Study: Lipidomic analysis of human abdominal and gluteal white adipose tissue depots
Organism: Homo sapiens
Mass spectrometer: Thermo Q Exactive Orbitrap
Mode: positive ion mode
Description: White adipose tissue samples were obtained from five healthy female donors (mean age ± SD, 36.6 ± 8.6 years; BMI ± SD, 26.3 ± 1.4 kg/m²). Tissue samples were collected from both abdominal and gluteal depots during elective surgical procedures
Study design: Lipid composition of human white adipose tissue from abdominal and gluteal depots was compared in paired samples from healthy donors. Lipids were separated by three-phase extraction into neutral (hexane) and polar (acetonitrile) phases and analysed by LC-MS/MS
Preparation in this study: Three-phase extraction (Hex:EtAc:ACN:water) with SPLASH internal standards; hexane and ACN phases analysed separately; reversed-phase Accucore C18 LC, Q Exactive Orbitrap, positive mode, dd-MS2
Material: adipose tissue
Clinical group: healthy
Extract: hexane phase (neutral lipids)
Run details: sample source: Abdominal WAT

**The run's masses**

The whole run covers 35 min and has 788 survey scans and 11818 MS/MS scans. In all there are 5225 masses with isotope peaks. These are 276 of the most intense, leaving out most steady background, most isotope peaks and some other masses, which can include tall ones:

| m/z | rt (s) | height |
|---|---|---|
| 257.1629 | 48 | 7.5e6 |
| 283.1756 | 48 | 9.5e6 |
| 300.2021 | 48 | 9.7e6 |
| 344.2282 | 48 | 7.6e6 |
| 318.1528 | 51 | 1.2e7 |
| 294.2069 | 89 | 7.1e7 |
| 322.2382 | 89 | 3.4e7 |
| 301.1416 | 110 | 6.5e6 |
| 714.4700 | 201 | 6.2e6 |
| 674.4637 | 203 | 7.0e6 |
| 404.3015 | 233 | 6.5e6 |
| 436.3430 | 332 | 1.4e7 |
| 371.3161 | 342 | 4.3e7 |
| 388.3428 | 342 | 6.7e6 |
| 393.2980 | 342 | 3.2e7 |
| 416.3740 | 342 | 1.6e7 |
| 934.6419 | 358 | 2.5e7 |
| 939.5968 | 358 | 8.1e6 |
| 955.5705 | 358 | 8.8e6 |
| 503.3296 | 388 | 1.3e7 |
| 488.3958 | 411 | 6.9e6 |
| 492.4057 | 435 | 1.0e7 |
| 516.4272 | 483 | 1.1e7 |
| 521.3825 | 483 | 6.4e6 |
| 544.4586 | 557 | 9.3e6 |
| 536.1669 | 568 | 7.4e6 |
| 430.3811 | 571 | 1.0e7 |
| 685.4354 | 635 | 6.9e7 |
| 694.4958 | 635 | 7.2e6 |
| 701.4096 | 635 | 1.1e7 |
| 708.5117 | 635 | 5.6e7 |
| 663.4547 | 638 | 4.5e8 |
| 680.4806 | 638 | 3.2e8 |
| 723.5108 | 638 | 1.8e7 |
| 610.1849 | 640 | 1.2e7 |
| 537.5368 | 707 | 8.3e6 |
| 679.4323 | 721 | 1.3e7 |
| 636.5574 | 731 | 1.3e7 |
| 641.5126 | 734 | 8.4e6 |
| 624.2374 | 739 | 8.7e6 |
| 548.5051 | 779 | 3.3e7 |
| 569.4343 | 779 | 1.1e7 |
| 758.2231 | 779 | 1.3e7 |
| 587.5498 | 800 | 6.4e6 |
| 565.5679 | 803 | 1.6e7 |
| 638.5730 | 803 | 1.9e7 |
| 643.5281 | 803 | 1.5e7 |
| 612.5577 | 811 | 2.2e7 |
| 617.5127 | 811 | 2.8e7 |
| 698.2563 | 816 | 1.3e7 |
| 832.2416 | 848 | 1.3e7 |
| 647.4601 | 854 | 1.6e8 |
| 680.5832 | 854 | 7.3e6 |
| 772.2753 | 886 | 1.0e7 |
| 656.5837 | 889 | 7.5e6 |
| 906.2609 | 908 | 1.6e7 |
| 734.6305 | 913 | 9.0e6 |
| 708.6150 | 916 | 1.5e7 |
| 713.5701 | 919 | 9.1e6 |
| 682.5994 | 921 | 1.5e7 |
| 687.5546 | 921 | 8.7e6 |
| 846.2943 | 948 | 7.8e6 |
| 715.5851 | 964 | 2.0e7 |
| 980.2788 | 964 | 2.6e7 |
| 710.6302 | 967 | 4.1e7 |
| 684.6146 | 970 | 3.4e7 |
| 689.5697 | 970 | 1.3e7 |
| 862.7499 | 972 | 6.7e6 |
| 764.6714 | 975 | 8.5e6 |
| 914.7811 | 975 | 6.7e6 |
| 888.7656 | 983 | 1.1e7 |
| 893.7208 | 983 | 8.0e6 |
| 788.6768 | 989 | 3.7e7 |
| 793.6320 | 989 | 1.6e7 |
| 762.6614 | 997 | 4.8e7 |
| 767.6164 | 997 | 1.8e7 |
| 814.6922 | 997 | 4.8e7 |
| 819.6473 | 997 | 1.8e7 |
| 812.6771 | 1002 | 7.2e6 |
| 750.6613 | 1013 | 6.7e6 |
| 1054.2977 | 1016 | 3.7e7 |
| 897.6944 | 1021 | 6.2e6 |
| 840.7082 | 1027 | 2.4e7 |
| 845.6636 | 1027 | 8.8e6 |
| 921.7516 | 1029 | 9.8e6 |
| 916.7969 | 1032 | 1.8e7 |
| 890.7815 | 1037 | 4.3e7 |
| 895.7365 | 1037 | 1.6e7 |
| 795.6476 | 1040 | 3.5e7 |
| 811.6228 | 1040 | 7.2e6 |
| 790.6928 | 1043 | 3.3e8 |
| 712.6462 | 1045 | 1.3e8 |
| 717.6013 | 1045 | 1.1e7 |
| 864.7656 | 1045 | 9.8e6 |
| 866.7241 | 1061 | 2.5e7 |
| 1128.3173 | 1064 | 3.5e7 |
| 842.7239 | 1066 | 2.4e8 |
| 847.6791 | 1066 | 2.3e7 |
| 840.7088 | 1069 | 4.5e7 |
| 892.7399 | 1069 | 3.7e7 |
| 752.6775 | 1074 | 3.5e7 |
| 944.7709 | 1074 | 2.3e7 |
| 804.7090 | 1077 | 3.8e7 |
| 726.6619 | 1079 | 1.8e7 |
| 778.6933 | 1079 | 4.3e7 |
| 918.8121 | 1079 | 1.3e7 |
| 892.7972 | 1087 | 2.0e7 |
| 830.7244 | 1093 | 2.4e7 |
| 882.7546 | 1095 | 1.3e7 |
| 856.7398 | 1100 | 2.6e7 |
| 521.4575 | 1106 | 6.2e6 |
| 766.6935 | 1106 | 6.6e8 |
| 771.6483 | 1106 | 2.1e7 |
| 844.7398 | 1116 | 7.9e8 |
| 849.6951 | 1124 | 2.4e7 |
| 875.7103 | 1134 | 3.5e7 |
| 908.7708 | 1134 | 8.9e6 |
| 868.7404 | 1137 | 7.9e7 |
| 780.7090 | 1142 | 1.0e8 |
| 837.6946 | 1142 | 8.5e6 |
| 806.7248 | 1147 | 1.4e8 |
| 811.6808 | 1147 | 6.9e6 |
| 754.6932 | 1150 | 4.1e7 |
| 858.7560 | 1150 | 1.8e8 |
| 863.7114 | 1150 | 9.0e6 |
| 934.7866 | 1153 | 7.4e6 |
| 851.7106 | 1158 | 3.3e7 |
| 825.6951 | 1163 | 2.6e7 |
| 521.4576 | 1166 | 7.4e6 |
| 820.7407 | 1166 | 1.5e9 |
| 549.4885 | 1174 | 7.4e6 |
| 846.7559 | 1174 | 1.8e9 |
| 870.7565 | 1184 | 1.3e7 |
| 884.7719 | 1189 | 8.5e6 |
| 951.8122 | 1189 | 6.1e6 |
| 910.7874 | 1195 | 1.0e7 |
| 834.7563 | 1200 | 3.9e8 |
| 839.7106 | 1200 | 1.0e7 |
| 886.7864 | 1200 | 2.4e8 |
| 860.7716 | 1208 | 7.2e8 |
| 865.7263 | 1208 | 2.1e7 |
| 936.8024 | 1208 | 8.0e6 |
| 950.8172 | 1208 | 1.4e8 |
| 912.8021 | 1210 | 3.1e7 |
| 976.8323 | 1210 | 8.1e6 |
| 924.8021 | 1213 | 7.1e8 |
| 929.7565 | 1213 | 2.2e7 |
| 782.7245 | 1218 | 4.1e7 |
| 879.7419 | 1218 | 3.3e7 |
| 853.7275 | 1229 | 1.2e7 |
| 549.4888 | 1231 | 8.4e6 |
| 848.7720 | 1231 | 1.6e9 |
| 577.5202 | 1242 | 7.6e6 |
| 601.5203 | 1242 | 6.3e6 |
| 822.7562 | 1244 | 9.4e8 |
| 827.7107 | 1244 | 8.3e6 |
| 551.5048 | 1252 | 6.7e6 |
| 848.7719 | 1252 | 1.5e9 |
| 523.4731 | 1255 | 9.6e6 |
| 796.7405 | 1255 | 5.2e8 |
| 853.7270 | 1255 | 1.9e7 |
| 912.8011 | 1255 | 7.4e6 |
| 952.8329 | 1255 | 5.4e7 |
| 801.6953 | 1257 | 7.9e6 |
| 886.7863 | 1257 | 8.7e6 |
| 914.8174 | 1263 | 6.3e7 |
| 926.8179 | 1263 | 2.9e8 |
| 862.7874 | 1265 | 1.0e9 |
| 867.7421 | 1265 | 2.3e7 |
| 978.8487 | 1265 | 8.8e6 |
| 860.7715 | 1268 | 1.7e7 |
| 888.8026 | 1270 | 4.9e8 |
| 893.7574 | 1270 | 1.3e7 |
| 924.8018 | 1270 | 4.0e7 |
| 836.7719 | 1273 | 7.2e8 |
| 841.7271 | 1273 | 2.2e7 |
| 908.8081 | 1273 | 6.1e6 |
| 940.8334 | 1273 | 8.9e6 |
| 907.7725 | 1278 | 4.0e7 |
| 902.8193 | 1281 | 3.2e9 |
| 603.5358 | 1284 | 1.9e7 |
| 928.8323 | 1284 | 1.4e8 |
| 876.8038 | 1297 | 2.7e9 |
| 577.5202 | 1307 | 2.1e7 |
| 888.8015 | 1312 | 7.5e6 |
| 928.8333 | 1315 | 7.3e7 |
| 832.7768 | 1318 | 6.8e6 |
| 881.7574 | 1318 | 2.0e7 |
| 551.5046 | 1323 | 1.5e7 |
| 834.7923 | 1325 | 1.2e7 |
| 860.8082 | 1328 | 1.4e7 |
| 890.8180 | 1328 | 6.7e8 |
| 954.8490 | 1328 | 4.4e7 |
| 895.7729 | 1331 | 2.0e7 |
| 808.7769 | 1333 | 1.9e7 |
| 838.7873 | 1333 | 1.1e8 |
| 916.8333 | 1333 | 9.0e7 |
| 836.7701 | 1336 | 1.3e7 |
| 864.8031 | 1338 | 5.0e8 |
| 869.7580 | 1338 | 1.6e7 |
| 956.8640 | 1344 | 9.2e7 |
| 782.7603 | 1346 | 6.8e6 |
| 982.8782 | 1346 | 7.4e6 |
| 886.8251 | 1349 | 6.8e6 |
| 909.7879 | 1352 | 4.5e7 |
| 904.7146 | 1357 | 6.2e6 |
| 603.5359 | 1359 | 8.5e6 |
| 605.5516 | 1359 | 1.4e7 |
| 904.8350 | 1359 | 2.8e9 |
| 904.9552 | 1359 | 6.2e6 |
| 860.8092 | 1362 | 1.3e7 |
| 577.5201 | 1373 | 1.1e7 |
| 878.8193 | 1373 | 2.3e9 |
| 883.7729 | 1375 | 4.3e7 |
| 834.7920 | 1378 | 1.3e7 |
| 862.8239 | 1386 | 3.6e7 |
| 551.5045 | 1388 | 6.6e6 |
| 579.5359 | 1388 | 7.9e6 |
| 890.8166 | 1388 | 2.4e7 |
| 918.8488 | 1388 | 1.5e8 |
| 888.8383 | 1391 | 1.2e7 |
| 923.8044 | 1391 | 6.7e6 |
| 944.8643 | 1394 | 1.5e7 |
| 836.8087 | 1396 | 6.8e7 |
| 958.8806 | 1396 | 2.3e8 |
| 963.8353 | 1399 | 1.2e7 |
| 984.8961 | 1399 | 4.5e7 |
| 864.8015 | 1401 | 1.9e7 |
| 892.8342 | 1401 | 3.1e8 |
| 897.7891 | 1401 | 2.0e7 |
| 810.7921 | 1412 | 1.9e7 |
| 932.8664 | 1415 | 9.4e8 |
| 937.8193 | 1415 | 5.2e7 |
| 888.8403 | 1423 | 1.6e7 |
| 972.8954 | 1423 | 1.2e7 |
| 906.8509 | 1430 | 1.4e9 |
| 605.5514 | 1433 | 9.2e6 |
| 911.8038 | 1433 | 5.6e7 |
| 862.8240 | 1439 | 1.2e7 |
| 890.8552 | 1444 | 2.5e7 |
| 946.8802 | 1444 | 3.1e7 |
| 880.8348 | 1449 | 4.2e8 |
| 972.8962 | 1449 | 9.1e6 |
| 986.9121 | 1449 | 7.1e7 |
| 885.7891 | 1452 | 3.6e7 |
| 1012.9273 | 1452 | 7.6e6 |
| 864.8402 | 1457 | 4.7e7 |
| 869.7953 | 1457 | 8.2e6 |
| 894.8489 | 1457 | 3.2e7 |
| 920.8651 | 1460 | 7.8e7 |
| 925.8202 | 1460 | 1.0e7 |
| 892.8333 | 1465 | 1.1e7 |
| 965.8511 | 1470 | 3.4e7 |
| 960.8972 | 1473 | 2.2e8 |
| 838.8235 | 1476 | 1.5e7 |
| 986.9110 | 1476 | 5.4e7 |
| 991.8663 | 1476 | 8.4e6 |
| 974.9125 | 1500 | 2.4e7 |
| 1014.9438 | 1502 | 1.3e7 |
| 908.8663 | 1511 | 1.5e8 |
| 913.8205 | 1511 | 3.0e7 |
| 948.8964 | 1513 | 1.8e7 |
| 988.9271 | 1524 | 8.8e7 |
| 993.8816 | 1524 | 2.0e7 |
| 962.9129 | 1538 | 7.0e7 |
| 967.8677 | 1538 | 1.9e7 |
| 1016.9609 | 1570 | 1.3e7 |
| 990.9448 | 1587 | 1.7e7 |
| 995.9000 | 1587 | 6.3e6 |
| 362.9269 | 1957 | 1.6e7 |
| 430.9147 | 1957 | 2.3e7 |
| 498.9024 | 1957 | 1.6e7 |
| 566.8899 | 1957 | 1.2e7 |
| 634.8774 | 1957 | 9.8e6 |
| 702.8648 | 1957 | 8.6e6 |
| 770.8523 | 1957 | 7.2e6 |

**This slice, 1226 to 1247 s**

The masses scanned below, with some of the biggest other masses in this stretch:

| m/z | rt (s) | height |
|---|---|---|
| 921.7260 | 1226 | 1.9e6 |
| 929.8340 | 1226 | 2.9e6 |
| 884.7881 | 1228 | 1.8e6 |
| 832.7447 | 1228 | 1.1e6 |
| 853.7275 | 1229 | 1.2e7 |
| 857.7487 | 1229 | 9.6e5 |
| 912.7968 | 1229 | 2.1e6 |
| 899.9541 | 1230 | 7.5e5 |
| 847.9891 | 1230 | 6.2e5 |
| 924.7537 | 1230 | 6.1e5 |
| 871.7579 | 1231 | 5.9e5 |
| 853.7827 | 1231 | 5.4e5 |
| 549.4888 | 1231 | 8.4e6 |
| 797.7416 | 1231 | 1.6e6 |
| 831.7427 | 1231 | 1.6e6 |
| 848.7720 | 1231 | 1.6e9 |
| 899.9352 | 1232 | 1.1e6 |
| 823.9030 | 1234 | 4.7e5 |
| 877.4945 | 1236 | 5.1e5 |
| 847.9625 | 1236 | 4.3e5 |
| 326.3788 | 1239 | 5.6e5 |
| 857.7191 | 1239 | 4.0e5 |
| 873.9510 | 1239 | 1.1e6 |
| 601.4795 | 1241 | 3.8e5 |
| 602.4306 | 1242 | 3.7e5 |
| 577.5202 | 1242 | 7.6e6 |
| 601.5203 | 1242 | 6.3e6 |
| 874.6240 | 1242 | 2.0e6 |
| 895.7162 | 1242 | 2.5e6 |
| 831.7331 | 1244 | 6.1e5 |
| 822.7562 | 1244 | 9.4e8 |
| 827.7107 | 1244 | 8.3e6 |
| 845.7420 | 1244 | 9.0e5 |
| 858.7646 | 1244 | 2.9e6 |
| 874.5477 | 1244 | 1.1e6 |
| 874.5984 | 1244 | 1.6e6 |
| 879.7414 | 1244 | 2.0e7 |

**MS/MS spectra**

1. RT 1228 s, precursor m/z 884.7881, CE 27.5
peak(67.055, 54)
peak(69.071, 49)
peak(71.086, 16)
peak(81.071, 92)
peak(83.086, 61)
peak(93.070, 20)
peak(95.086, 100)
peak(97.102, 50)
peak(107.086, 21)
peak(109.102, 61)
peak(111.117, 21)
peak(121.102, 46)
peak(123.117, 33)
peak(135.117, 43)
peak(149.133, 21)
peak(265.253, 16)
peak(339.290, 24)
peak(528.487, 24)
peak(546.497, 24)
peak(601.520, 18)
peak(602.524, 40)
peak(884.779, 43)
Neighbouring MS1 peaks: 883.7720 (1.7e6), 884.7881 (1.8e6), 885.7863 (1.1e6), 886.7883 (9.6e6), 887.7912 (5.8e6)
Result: By mass alone: 109.102 C8H13+, 95.086 C7H11+, 83.086 C6H11+, 81.071 C6H9+, 67.055 C5H7+. No confident formula. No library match.

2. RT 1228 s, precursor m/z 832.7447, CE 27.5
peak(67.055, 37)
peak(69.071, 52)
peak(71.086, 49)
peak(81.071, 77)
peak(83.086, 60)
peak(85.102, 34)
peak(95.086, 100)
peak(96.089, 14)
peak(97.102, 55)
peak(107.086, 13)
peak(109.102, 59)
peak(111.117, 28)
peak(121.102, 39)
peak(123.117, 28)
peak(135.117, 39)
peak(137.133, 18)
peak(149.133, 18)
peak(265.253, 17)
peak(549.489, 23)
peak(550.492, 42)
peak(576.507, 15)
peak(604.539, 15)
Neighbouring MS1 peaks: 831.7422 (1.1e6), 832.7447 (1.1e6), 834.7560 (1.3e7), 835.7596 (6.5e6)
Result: Ion formula probably C53H99O6+.

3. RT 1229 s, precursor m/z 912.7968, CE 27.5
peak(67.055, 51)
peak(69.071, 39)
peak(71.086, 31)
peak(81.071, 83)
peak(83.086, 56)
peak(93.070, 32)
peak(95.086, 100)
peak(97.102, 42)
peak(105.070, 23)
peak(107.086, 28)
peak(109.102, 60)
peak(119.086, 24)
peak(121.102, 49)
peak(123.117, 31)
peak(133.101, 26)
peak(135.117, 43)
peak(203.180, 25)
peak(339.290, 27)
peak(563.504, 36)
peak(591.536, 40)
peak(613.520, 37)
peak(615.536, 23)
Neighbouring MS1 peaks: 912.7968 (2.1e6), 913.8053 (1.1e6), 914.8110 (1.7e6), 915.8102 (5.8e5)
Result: Ion formula probably C56H107NNaO6+. Another ion of the same compound would help confirm this. Estimated probability 0.83.

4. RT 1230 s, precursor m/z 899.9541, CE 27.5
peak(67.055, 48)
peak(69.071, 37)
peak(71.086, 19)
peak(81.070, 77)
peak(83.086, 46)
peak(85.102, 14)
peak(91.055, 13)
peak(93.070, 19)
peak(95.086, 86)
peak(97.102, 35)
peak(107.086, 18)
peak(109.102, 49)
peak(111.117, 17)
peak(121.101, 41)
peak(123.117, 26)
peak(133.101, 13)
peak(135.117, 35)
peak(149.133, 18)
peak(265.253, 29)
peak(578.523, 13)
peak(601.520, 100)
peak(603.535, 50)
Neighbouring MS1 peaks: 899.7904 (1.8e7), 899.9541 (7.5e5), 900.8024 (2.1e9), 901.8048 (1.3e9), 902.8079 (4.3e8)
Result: By mass alone: 109.102 C8H13+, 95.086 C7H11+, 83.086 C6H11+, 81.070 C6H9+, 67.055 C5H7+. No confident formula. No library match. The spectrum may be mixed.

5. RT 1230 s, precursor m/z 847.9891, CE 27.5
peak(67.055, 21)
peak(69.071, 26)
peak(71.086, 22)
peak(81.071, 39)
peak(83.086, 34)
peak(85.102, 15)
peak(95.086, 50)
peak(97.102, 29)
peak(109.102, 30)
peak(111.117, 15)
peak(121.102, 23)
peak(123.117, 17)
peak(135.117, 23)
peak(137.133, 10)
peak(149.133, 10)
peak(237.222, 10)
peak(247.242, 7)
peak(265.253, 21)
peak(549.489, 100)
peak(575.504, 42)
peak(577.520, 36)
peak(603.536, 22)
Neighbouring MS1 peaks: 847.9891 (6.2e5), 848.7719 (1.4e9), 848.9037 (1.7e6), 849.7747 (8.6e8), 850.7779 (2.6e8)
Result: By mass alone: 109.102 C8H13+, 97.102 C7H13+, 95.086 C7H11+, 83.086 C6H11+, 81.071 C6H9+. No confident formula. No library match. The spectrum may be mixed.

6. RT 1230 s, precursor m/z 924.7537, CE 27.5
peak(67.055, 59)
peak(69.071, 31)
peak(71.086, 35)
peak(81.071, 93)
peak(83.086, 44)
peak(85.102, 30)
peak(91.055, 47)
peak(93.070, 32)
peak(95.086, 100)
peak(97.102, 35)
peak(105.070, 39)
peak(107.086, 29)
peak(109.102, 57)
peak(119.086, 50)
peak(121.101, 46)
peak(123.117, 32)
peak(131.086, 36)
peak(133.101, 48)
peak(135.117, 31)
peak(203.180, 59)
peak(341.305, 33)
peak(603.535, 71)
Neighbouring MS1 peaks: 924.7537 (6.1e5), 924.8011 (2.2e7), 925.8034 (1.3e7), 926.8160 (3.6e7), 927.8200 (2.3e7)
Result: By mass alone: 119.086 C9H11+, 109.102 C8H13+, 95.086 C7H11+, 81.071 C6H9+, 67.055 C5H7+. No confident formula. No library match. The spectrum may be mixed.

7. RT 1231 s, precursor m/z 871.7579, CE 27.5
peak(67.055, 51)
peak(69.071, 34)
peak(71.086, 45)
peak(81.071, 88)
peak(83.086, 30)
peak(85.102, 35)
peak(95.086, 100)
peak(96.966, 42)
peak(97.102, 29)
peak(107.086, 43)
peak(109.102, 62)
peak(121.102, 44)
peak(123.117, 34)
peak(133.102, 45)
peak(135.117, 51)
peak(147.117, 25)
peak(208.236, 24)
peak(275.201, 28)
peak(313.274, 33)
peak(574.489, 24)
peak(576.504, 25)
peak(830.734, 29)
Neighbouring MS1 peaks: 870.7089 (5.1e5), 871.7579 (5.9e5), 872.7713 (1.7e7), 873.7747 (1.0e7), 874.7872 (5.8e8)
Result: Composition C55H100NO6+; not identified further. What was isolated is the M+1 isotope of that ion. Estimated probability 0.96.

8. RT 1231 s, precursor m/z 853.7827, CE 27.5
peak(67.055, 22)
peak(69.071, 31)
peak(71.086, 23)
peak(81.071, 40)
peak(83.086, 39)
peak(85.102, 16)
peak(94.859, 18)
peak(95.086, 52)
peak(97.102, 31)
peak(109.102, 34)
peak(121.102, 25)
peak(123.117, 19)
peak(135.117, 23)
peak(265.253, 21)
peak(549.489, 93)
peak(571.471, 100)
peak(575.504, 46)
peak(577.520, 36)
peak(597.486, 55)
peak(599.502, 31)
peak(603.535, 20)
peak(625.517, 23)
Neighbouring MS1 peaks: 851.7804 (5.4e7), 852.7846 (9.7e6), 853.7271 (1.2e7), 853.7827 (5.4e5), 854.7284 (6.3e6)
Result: By mass alone: 109.102 C8H13+, 97.102 C7H13+, 95.086 C7H11+, 83.086 C6H11+, 81.071 C6H9+. No confident formula. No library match. The spectrum may be mixed.

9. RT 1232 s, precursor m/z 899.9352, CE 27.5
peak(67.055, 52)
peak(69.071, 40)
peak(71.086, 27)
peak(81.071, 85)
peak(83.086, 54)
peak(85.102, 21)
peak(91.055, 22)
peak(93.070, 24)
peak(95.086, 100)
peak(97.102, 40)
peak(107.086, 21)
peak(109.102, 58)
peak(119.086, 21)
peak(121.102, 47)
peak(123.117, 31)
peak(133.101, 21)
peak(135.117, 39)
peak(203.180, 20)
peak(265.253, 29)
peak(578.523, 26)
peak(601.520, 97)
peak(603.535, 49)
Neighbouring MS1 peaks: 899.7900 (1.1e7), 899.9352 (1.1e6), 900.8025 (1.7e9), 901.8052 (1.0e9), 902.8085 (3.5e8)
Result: By mass alone: 109.102 C8H13+, 95.086 C7H11+, 83.086 C6H11+, 81.071 C6H9+, 67.055 C5H7+. No confident formula. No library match. The spectrum may be mixed.

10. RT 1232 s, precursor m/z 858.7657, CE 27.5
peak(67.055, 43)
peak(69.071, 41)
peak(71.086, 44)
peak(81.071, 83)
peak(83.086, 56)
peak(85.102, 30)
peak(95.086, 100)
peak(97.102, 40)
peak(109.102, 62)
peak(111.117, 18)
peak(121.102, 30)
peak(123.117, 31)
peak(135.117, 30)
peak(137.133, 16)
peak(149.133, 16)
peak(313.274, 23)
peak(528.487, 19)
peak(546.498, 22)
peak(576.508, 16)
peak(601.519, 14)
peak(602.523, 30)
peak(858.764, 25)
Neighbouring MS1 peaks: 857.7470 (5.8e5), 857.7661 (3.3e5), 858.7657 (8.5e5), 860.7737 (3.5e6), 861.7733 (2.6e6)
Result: Ion formula probably C55H101O6+.

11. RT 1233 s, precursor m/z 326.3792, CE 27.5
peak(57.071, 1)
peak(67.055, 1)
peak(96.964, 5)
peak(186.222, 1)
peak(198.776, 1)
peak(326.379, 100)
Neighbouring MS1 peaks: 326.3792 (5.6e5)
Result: Fragments: 186.222 C12H28N+, 57.071 C4H9+. Ion formula probably C22H48N+.

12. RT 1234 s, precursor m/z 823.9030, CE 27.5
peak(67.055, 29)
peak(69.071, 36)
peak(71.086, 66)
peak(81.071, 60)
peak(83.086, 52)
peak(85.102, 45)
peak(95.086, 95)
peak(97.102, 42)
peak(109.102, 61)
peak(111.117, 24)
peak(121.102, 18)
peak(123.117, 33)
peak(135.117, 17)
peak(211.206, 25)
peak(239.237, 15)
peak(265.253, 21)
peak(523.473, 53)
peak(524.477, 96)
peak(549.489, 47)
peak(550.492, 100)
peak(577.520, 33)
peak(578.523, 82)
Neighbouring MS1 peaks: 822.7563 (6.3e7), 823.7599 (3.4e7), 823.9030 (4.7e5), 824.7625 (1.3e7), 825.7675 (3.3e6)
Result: By mass alone: 109.102 C8H13+, 95.086 C7H11+, 83.086 C6H11+, 81.071 C6H9+, 71.086 C5H11+. No confident formula. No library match. The spectrum may be mixed.

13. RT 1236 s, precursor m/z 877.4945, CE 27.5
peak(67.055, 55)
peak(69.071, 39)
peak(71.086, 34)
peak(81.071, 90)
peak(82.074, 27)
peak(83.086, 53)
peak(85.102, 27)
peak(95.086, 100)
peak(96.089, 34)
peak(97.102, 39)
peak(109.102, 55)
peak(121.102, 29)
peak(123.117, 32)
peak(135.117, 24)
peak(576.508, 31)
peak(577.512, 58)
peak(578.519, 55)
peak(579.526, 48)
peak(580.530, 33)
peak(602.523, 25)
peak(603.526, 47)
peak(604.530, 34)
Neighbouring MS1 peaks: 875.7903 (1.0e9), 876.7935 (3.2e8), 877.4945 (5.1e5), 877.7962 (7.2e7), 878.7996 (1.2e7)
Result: By mass alone: 109.102 C8H13+, 95.086 C7H11+, 83.086 C6H11+, 81.071 C6H9+, 67.055 C5H7+. No confident formula. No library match. The spectrum may be mixed.

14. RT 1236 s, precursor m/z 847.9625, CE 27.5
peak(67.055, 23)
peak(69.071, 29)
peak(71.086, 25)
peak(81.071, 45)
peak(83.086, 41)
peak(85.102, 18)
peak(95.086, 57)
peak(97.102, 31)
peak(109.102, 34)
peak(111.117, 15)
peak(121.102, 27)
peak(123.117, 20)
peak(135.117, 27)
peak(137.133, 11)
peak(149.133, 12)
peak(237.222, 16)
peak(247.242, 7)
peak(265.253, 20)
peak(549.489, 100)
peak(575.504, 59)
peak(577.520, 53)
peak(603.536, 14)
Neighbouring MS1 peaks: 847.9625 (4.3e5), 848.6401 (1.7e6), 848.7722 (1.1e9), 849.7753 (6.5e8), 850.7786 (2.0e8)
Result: By mass alone: 109.102 C8H13+, 97.102 C7H13+, 95.086 C7H11+, 83.086 C6H11+, 81.071 C6H9+. No confident formula. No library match. The spectrum may be mixed.

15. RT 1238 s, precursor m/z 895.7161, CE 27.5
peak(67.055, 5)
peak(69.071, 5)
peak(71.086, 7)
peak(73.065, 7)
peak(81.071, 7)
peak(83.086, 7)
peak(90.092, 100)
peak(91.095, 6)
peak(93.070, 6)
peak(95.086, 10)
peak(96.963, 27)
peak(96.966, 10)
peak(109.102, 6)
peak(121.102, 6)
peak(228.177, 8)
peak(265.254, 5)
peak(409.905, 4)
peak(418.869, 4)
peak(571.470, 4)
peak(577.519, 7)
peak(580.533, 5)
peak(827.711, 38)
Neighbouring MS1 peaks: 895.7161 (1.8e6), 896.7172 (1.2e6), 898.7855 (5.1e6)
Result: Ion formula probably C55H100KO6+. Another ion of the same compound would help confirm this. Much of the strong signal is not assigned to this ion.

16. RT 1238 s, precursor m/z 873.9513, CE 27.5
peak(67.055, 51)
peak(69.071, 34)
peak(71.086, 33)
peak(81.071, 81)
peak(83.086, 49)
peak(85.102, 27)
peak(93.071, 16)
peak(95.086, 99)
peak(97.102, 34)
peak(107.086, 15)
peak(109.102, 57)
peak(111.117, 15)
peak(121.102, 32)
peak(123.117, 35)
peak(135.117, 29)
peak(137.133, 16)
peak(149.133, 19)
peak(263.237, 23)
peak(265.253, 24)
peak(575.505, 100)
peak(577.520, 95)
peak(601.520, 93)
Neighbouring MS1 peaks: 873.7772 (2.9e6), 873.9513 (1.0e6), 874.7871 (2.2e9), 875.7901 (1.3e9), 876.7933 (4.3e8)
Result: By mass alone: 109.102 C8H13+, 95.086 C7H11+, 83.086 C6H11+, 81.071 C6H9+, 67.055 C5H7+. No confident formula. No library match. The spectrum may be mixed.

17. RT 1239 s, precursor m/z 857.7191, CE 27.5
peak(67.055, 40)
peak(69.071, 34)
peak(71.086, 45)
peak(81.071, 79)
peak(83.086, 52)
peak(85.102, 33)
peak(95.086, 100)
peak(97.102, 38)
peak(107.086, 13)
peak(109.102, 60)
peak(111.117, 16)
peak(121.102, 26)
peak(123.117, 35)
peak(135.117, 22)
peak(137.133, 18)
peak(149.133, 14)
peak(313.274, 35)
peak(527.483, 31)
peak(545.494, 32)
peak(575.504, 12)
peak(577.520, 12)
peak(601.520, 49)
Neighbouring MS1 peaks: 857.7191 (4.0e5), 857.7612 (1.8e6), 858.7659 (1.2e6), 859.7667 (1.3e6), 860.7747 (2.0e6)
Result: By mass alone: 109.102 C8H13+, 95.086 C7H11+, 83.086 C6H11+, 81.071 C6H9+, 71.086 C5H11+. No confident formula. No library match. The spectrum may be mixed.

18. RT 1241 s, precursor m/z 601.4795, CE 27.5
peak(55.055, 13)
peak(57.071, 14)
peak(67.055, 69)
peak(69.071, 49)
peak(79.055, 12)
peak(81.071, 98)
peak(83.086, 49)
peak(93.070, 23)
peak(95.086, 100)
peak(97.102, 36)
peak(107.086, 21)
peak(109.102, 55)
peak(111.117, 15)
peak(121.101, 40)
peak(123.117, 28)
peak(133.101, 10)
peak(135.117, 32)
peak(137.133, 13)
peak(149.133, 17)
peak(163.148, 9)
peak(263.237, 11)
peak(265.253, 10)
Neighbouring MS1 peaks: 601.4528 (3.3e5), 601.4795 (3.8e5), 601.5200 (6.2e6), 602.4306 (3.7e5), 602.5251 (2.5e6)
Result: Peaks explained: 95.086 C7H11+, 81.071 C6H9+. Ion formula probably C36H66NaO5+. The spectrum may be mixed.

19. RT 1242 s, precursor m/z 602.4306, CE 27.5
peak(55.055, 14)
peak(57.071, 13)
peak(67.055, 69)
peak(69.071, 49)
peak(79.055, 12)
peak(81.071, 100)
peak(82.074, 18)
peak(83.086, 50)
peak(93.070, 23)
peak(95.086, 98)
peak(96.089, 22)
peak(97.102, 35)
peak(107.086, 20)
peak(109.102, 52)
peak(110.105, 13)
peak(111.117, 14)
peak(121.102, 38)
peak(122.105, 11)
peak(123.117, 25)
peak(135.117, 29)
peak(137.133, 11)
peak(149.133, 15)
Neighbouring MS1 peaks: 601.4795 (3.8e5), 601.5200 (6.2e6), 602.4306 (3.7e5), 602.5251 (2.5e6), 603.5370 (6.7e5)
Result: By mass alone: 109.102 C8H13+, 95.086 C7H11+, 83.086 C6H11+, 81.071 C6H9+, 67.055 C5H7+. No confident formula. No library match. The spectrum may be mixed.

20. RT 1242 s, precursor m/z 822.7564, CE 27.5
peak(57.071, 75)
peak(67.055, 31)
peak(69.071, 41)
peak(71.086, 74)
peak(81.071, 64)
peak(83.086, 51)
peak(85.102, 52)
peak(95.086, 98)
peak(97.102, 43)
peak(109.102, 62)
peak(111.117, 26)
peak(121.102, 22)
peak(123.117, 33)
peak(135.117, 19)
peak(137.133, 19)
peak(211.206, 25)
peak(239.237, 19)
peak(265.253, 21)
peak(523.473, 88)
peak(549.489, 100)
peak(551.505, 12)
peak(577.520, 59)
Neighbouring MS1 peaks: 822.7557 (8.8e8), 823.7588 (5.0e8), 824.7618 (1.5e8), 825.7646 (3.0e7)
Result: Fragment formulas: 549.489 C35H65O4+, 523.473 C33H63O4+, 95.086 C7H11+, 81.071 C6H9+, 71.086 C5H11+, 57.071 C4H9+. Lipid: TG 48:1 (C51H96O6, [M+NH4]+).

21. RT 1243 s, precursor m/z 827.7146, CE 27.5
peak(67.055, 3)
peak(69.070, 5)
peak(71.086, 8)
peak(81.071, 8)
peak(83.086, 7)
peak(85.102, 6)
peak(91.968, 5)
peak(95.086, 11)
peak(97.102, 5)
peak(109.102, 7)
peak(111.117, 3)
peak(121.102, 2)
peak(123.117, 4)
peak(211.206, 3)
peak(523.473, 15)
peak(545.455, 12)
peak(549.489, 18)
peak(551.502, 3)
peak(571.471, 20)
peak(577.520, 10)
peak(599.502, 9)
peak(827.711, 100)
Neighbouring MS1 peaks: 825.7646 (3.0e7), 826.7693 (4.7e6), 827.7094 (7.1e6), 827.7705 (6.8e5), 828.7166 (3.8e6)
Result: Comes out with scan 20, and together they fit one molecule, C51H96O6, as [M+NH4]+ there and [M+Na]+ here. That would make the ion C51H96NaO6+.

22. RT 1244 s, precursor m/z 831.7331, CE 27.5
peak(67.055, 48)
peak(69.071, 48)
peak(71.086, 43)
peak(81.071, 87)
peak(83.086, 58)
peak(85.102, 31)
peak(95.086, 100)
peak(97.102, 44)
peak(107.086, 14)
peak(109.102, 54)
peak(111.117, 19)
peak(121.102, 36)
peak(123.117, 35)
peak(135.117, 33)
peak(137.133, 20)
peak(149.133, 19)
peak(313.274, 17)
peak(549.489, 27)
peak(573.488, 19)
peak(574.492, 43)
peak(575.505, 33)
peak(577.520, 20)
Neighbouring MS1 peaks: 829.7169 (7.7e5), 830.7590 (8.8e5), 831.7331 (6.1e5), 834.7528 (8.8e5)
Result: By mass alone: 109.102 C8H13+, 95.086 C7H11+, 83.086 C6H11+, 81.071 C6H9+, 67.055 C5H7+. No confident formula. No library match.

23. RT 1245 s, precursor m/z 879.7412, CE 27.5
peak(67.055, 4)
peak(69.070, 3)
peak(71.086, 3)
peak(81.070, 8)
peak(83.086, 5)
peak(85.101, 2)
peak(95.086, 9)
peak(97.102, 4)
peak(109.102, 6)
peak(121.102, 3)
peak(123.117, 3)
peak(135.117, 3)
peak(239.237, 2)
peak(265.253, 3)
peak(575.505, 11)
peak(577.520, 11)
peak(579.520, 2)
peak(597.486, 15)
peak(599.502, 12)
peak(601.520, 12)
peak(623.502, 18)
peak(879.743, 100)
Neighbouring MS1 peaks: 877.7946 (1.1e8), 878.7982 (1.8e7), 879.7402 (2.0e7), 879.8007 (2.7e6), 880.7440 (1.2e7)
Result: Peaks explained: 623.502 C39H68NaO4+, 599.502 C37H68NaO4+, 597.486 C37H66NaO4+. Ion C55H100NaO6+, likely [M+Na]+ of C55H100O6; structure open. Estimated probability 0.97.

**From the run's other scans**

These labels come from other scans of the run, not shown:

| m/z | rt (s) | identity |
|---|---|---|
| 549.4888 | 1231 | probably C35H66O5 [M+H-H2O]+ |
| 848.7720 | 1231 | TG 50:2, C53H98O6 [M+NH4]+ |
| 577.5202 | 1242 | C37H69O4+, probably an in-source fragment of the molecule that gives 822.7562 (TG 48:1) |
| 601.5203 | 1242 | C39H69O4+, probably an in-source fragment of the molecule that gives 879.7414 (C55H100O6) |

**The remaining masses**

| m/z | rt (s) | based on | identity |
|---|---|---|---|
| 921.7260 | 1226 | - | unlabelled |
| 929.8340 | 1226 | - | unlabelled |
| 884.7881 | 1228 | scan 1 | unlabelled |
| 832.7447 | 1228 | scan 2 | perhaps an isotope peak of C53H99O6+ |
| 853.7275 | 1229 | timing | probably [M+Na]+ of the molecule that gives 848.7720 (TG 50:2) |
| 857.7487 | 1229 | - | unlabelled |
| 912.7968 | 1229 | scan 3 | tentatively C56H107NNaO6+ |
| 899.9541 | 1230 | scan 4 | unlabelled |
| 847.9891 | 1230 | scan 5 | unlabelled |
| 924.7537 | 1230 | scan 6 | unlabelled |
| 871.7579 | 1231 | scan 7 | perhaps an isotope peak of C55H100NO6+ |
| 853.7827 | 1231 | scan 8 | unlabelled |
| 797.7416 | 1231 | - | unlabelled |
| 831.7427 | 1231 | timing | probably [M+H]+ of the molecule that gives 848.7720 (TG 50:2) |
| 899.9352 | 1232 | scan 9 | unlabelled |
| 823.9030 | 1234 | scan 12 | unlabelled |
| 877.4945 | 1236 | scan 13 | unlabelled |
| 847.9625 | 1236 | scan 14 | unlabelled |
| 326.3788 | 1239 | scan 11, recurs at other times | tentatively C22H48N+ (perhaps background, or a peak's tail) |
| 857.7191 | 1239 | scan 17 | unlabelled |
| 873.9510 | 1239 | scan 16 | unlabelled |
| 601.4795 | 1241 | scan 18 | tentatively C36H66NaO5+ (the spectrum may be mixed) |
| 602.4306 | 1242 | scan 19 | unlabelled |
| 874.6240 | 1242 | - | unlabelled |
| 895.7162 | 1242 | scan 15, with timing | probably [M+K]+ of the molecule that gives 879.7414 (C55H100O6) |
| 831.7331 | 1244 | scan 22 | unlabelled |
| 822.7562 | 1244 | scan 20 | TG 48:1, C51H96O6 [M+NH4]+ |
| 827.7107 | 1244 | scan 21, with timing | probably [M+Na]+ of the molecule that gives 822.7562 (TG 48:1) |
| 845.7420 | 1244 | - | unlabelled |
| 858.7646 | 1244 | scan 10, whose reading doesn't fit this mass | unlabelled |
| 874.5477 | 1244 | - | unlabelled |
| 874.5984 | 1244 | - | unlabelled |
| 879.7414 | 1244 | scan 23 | probably C55H100O6 [M+Na]+ |

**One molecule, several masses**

- At 1231 s, 3 masses probably come from one molecule, TG 50:2 (C53H98O6): 848.7720 [M+NH4]+, 831.7427 [M+H]+ and 853.7275 [M+Na]+.
- At 1244 s, 3 masses probably come from one molecule, TG 48:1 (C51H96O6): 822.7562 [M+NH4]+, 827.7107 [M+Na]+ and 577.5202 fragment.
- At 1244 s, 3 masses probably come from one molecule, C55H100O6: 879.7414 [M+Na]+, 895.7162 [M+K]+ and 601.5203 fragment.